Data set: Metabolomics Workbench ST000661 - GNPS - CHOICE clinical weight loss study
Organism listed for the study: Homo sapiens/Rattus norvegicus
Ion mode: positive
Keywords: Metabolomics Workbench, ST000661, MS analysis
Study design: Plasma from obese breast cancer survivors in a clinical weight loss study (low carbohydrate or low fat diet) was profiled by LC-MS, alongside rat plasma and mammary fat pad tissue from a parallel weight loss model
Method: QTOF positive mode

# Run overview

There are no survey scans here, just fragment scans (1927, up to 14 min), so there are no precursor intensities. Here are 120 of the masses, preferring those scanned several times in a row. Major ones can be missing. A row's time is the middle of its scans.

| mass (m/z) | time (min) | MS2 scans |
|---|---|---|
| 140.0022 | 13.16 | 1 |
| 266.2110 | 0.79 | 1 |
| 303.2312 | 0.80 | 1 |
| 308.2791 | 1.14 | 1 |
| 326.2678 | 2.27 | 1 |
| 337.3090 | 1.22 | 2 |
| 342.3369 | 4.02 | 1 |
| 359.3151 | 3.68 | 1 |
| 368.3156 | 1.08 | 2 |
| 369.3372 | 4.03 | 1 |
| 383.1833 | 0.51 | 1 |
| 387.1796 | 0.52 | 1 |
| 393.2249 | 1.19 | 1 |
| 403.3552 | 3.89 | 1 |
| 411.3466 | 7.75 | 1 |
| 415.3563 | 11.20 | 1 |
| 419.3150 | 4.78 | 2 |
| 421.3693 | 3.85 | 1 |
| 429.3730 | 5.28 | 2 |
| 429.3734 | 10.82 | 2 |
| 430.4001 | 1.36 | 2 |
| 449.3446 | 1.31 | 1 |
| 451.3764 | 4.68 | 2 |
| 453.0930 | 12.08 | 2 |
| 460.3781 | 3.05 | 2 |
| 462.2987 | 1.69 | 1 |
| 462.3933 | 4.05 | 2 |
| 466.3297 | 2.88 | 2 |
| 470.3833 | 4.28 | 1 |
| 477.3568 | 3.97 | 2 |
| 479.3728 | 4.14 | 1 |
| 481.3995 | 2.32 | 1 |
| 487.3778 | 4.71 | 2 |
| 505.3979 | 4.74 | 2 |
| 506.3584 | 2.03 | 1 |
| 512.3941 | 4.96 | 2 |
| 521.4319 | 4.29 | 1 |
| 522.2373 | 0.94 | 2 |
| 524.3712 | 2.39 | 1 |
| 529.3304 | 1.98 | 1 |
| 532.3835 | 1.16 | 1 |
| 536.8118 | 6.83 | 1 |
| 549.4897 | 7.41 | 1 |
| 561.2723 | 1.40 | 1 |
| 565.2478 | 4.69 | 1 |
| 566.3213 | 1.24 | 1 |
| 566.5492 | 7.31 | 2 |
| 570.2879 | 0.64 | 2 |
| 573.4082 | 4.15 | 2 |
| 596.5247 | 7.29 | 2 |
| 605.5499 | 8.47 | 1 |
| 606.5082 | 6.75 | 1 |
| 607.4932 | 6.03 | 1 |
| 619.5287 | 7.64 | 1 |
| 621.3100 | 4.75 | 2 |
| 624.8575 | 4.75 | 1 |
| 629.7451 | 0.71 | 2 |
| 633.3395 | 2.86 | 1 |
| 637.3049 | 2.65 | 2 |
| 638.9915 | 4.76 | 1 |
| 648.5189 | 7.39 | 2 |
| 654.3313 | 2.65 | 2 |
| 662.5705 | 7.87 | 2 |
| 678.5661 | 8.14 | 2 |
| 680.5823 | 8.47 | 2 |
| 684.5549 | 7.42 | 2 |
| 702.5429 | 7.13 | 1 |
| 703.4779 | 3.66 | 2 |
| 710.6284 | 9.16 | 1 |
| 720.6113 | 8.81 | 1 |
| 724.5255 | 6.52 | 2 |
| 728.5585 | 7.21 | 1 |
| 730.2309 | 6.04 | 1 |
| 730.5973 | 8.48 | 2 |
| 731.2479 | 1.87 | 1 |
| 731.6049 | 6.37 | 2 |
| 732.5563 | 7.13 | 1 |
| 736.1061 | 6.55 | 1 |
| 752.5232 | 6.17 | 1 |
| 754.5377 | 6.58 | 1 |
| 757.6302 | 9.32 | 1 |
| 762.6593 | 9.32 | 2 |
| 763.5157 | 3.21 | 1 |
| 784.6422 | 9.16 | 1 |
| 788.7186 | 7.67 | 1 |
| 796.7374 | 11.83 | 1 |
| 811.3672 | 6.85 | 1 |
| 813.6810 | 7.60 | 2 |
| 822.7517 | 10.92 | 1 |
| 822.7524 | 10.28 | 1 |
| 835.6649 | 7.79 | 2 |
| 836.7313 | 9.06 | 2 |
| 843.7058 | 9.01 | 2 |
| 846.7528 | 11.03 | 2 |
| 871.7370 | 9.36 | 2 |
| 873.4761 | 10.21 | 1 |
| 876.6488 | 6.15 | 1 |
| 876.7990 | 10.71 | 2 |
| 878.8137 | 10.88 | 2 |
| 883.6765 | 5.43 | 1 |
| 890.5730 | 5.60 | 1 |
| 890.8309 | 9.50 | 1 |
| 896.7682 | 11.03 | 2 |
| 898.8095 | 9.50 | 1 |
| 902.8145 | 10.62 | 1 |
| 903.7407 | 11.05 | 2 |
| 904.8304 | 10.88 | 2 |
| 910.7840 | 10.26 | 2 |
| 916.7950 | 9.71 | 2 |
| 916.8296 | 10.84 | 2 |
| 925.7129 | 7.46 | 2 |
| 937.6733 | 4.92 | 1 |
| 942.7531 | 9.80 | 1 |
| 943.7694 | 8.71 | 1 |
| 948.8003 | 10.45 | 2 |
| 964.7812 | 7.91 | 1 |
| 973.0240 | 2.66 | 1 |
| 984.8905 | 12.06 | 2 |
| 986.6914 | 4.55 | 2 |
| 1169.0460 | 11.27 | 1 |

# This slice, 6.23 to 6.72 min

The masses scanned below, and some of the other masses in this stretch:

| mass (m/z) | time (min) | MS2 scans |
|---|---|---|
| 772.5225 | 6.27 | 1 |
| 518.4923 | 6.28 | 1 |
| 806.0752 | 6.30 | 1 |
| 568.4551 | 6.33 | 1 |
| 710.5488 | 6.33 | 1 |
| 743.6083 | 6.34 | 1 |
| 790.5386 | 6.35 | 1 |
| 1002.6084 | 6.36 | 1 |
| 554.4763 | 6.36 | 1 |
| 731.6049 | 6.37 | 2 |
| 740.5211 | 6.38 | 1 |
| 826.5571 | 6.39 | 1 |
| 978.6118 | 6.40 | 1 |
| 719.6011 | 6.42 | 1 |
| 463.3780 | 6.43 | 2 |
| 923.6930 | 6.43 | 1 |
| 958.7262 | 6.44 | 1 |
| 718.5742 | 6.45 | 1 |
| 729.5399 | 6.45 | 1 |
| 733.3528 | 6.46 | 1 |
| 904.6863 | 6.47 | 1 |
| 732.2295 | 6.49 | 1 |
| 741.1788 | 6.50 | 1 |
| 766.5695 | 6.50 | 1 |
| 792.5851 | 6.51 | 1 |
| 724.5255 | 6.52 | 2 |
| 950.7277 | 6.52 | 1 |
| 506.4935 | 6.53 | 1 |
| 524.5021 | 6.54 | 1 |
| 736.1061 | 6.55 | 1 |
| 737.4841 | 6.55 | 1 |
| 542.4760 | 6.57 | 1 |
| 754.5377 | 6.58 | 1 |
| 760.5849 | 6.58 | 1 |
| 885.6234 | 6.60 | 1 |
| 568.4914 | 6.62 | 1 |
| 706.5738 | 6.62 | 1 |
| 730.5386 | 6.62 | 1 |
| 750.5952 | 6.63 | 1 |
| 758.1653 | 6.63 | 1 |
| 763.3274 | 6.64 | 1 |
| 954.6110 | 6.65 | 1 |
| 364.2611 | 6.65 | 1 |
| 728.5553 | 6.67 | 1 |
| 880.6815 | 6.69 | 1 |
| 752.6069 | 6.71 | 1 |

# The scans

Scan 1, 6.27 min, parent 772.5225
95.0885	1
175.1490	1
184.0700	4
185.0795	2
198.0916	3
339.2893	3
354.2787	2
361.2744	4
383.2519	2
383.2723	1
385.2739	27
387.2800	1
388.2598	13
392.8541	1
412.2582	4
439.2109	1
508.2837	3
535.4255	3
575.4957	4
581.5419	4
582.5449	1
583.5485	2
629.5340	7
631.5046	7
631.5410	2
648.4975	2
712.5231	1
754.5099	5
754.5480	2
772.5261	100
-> Best ion formula, uncertain: C45H75NO7P+. Estimated probability 0.76. Likely class: Glycerophospholipids.
Assigned peaks: 772.5261: precursor; 583.5485: C40H71O2+ (loss of C5H4NO5P); 535.4255: C33H60O3P+; 508.2837: C27H43NO6P+; 388.2598: C20H39NO4P+; 361.2744: C23H37O3+; 339.2893: C21H39O3+; 198.0916: C13H12NO+

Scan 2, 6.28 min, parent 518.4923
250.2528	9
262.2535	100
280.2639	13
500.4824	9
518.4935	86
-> Ion formula C34H64NO2+; adduct and structure open. Estimated probability 1.00.
Assigned peaks: 518.4935: precursor; 500.4824: C34H62NO+ (loss of H2O); 280.2639: C18H34NO+; 262.2535: C18H32N+; 250.2528: C17H32N+

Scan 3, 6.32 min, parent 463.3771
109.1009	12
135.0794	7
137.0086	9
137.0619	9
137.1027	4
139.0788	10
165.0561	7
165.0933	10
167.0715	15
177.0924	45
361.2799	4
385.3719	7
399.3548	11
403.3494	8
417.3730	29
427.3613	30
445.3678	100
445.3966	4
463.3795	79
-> Best ion formula, uncertain: C29H51O4+. This ion alone may not settle the call. Estimated probability 0.58.
Assigned peaks: 463.3795: precursor; 445.3678: C29H49O3+ (loss of H2O); 417.3730: C28H49O2+ (loss of CH2O2); 167.0715: C9H11O3+; 109.1009: C8H13+

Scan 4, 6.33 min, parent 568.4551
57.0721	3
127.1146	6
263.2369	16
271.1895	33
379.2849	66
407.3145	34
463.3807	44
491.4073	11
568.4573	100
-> Best ion formula, uncertain: C33H62NO6+.
Assigned peaks: 568.4573: precursor; 463.3807: C29H51O4+ (loss of C4H11NO2); 407.3145: C25H43O4+ (loss of C8H19NO2); 379.2849: C23H39O4+ (loss of C10H23NO2); 271.1895: C15H27O4+; 263.2369: C18H31O+

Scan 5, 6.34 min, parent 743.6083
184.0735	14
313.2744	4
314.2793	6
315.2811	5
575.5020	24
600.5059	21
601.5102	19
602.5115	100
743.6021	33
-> Best ion formula, uncertain: C42H84N2O6P+. A better scan would help confirm this.

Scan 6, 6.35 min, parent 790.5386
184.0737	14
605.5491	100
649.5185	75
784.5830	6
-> Best ion formula, uncertain: C45H77NO8P+. Estimated probability 0.89. Likely class: Glycerophospholipids.
Assigned peaks: 605.5491: C39H73O4+ (loss of C6H4NO4P); 184.0737: C5H15NO4P+

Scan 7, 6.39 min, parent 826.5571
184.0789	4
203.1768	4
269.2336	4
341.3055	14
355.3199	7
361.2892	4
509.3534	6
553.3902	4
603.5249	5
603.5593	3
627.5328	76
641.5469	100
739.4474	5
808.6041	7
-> phosphatidylserine; PS 39:4; C45H80NO10P; [M+H]+.
Assigned peaks: 627.5328: C41H71O4+ (loss of C4H10NO6P); 355.3199: C22H43O3+; 341.3055: C21H41O3+

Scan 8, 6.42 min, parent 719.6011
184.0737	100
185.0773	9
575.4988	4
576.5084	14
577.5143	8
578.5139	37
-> sphingomyelin; SM 35:0;O2; C40H83N2O6P; [M+H]+. Sum composition; the individual chains are not resolved.
Assigned peaks: 184.0737: C5H15NO4P+

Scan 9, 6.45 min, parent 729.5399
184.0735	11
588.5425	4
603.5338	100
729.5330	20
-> Likely CCCCCCCCC=CCCCCCCCC(=O)OCC(COP(=O)(O)OCC)OC(=O)CCCCCCCC=CCCCCCCCC or a close isomer (C41H77O8P, [M+H]+). A better scan would help confirm this. Estimated probability 0.74.
Assigned peaks: 603.5338: C39H71O4+ (loss of C2H7O4P)
Chance of each structure for C41H77O8P [M+H]+: CCCCCCCCC=CCCCCCCCC(=O)OCC(COP(=O)(O)OCC)OC(=O)CCCCCCCC=CCCCCCCCC 31%; CCCCCC=CCC=CCCCCCCCC(=O)OC(COC(=O)CCCCCCCCCCCCCCCCC)COP(=O)(O)OCC 10%; none of these 59%

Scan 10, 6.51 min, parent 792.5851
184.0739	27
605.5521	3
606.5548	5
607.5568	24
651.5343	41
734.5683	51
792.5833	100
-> Lipid: PC O-38:6 (C46H82NO7P, [M+H]+).
Assigned peaks: 792.5833: precursor; 605.5521: C39H73O4+ (loss of C7H10NO3P); 184.0739: C5H15NO4P+

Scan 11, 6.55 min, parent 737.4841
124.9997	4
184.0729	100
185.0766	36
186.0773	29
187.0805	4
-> A weak lead: PC 32:7, C40H66NO8P, [M+NH4]+. Estimated probability 0.53.
Assigned peaks: 184.0729: C5H15NO4P+; 124.9997: C2H6O4P+

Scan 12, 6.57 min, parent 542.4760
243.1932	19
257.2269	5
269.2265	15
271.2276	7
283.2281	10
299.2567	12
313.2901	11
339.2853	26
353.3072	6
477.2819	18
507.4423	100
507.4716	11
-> Best ion formula, uncertain: C32H64NO5+.
Assigned peaks: 507.4423: C32H59O4+ (loss of H2O + NH3); 353.3072: C22H41O3+ (loss of C10H23NO2); 283.2281: C17H31O3+; 271.2276: C16H31O3+; 269.2265: C20H29+; 257.2269: C19H29+

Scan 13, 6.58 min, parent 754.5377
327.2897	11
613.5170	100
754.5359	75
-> Ion formula C42H77NO8P+; adduct and structure open. Estimated probability 1.00.
Assigned peaks: 754.5359: precursor; 613.5170: C40H69O4+ (loss of C2H8NO4P); 327.2897: C20H39O3+

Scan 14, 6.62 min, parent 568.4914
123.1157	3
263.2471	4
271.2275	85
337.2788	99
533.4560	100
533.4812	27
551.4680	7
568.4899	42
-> Ion formula C34H66NO5+; adduct and structure open. Estimated probability 0.98. Likely class: Glycerolipids.
Assigned peaks: 568.4899: precursor; 551.4680: C34H63O5+ (loss of NH3); 533.4812: C34H63NO3+•; 533.4560: C34H61O4+ (loss of H2O + NH3); 271.2275: C16H31O3+

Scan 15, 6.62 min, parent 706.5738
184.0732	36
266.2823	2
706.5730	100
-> C39H81NO7P+; most likely C39H80NO7P as [M+H]+. No structure assigned. Estimated probability 0.89.
Assigned peaks: 706.5730: precursor; 184.0732: C5H15NO4P+

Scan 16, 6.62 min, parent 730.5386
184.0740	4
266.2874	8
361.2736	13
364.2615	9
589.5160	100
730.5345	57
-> PE 35:2, C40H76NO8P, [M+H]+; phosphatidylethanolamine by its class-specific fragments.
Assigned peaks: 730.5345: precursor; 364.2615: C18H39NO4P+; 361.2736: C23H37O3+

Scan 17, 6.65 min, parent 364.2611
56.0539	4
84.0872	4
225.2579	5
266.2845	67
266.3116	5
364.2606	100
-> Probably SPBP 18:0;O2, C18H40NO5P, as [M+H-H2O]+. Estimated probability 0.75.
Assigned peaks: 364.2606: precursor; 266.2845: C18H36N+ (loss of H3PO4); 225.2579: C16H33+ (loss of C2H6NO4P)

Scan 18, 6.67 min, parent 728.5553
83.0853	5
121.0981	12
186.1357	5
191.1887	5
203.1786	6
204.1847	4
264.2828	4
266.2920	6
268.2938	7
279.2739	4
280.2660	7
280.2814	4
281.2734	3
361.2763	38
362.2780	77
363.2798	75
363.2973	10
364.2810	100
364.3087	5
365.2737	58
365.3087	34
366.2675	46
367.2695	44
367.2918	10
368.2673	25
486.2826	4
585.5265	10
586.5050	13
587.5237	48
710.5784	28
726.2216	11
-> Appears at about the same time as scan 15, and together they fit one molecule, C39H80NO7P, as [M+H]+ there and [M+Na]+ here. Probably PC O-31:0, C39H80NO7P, as [M+Na]+. This ion alone may not settle the call. Estimated probability 0.82.
Assigned peaks: 365.3087: C26H39N+•; 364.2810: C20H39NNaO3+; 83.0853: C6H11+

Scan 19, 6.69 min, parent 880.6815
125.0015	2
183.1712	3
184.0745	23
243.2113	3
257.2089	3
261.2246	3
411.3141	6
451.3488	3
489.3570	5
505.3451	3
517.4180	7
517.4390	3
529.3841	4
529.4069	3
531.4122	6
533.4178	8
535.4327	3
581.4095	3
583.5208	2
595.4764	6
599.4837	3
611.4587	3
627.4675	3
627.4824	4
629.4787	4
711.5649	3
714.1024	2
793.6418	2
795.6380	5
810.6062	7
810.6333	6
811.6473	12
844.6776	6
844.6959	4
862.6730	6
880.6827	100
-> The ion is best explained as C51H95NO8P+.
Assigned peaks: 880.6827: precursor; 862.6730: C51H93NO7P+ (loss of H2O); 810.6333: C51H87O5P+•; 810.6062: C46H85NO8P+ (loss of C5H10); 595.4764: C35H66NO4P+•; 583.5208: C36H72O3P+; 517.4390: C30H62O4P+; 505.3451: C30H50O4P+; 489.3570: C30H49O5+; 411.3141: C27H41NO2+•; 243.2113: C18H27+; 184.0745: C5H15NO4P+

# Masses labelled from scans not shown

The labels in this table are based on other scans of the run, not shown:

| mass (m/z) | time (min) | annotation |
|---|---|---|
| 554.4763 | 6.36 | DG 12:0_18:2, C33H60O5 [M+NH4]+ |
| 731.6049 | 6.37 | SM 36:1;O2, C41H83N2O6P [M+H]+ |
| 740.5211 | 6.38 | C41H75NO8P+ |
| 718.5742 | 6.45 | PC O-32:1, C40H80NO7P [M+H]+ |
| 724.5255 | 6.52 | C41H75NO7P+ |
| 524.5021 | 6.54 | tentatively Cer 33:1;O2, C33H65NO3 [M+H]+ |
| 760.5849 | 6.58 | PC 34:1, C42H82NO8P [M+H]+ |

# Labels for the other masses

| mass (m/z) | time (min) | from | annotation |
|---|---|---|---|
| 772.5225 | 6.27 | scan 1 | tentatively C45H75NO7P+ |
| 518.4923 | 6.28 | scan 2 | C34H64NO2+ |
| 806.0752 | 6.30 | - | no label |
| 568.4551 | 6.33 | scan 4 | tentatively C33H62NO6+ |
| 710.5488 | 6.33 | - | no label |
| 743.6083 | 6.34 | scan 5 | tentatively C42H84N2O6P+ |
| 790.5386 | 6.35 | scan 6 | tentatively C45H77NO8P+ |
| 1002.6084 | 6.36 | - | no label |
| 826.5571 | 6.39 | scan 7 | PS 39:4, C45H80NO10P [M+H]+ |
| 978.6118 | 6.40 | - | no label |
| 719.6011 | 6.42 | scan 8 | SM 35:0;O2, C40H83N2O6P [M+H]+ |
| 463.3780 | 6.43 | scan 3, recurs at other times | tentatively C29H51O4+ (perhaps background, or a peak's tail) |
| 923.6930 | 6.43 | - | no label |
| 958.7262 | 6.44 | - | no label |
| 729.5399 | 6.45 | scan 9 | likely CCCCCCCCC=CCCCCCCCC(=O)OCC(COP(=O)(O)OCC)OC(=O)CCCCCCCC=CCCCCCCCC or an isomer, C41H77O8P [M+H]+ |
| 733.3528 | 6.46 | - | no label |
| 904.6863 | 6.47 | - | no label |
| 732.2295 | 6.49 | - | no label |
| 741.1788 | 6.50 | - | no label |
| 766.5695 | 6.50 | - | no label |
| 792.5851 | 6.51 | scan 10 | PC O-38:6, C46H82NO7P [M+H]+ |
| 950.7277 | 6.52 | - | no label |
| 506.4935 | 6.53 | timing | probably [M+H-H2O]+ of the molecule that gives 524.5021 (tentatively Cer 33:1;O2) |
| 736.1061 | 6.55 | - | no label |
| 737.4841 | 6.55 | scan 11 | tentatively PC 32:7, C40H66NO8P [M+NH4]+ |
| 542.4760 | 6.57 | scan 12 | tentatively C32H64NO5+ |
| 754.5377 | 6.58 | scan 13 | C42H77NO8P+ |
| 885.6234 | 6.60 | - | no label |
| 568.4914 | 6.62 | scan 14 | C34H66NO5+ |
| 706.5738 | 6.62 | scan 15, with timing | probably [M+H]+ of the molecule that gives 728.5553 (likely PC O-31:0) |
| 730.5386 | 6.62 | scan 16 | PE 35:2, C40H76NO8P [M+H]+ |
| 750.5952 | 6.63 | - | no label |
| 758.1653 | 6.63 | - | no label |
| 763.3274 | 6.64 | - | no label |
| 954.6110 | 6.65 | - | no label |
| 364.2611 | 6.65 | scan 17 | likely SPBP 18:0;O2, C18H40NO5P [M+H-H2O]+ |
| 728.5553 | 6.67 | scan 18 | likely PC O-31:0, C39H80NO7P [M+Na]+ |
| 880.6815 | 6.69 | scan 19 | C51H95NO8P+ |
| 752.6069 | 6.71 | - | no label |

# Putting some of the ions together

- At 6.54 min, 2 masses probably come from one molecule, tentatively Cer 33:1;O2 (C33H65NO3): 524.5021 [M+H]+ and 506.4935 [M+H-H2O]+.
- At 6.67 min, 2 masses probably come from one molecule, likely PC O-31:0 (C39H80NO7P): 728.5553 [M+Na]+ and 706.5738 [M+H]+.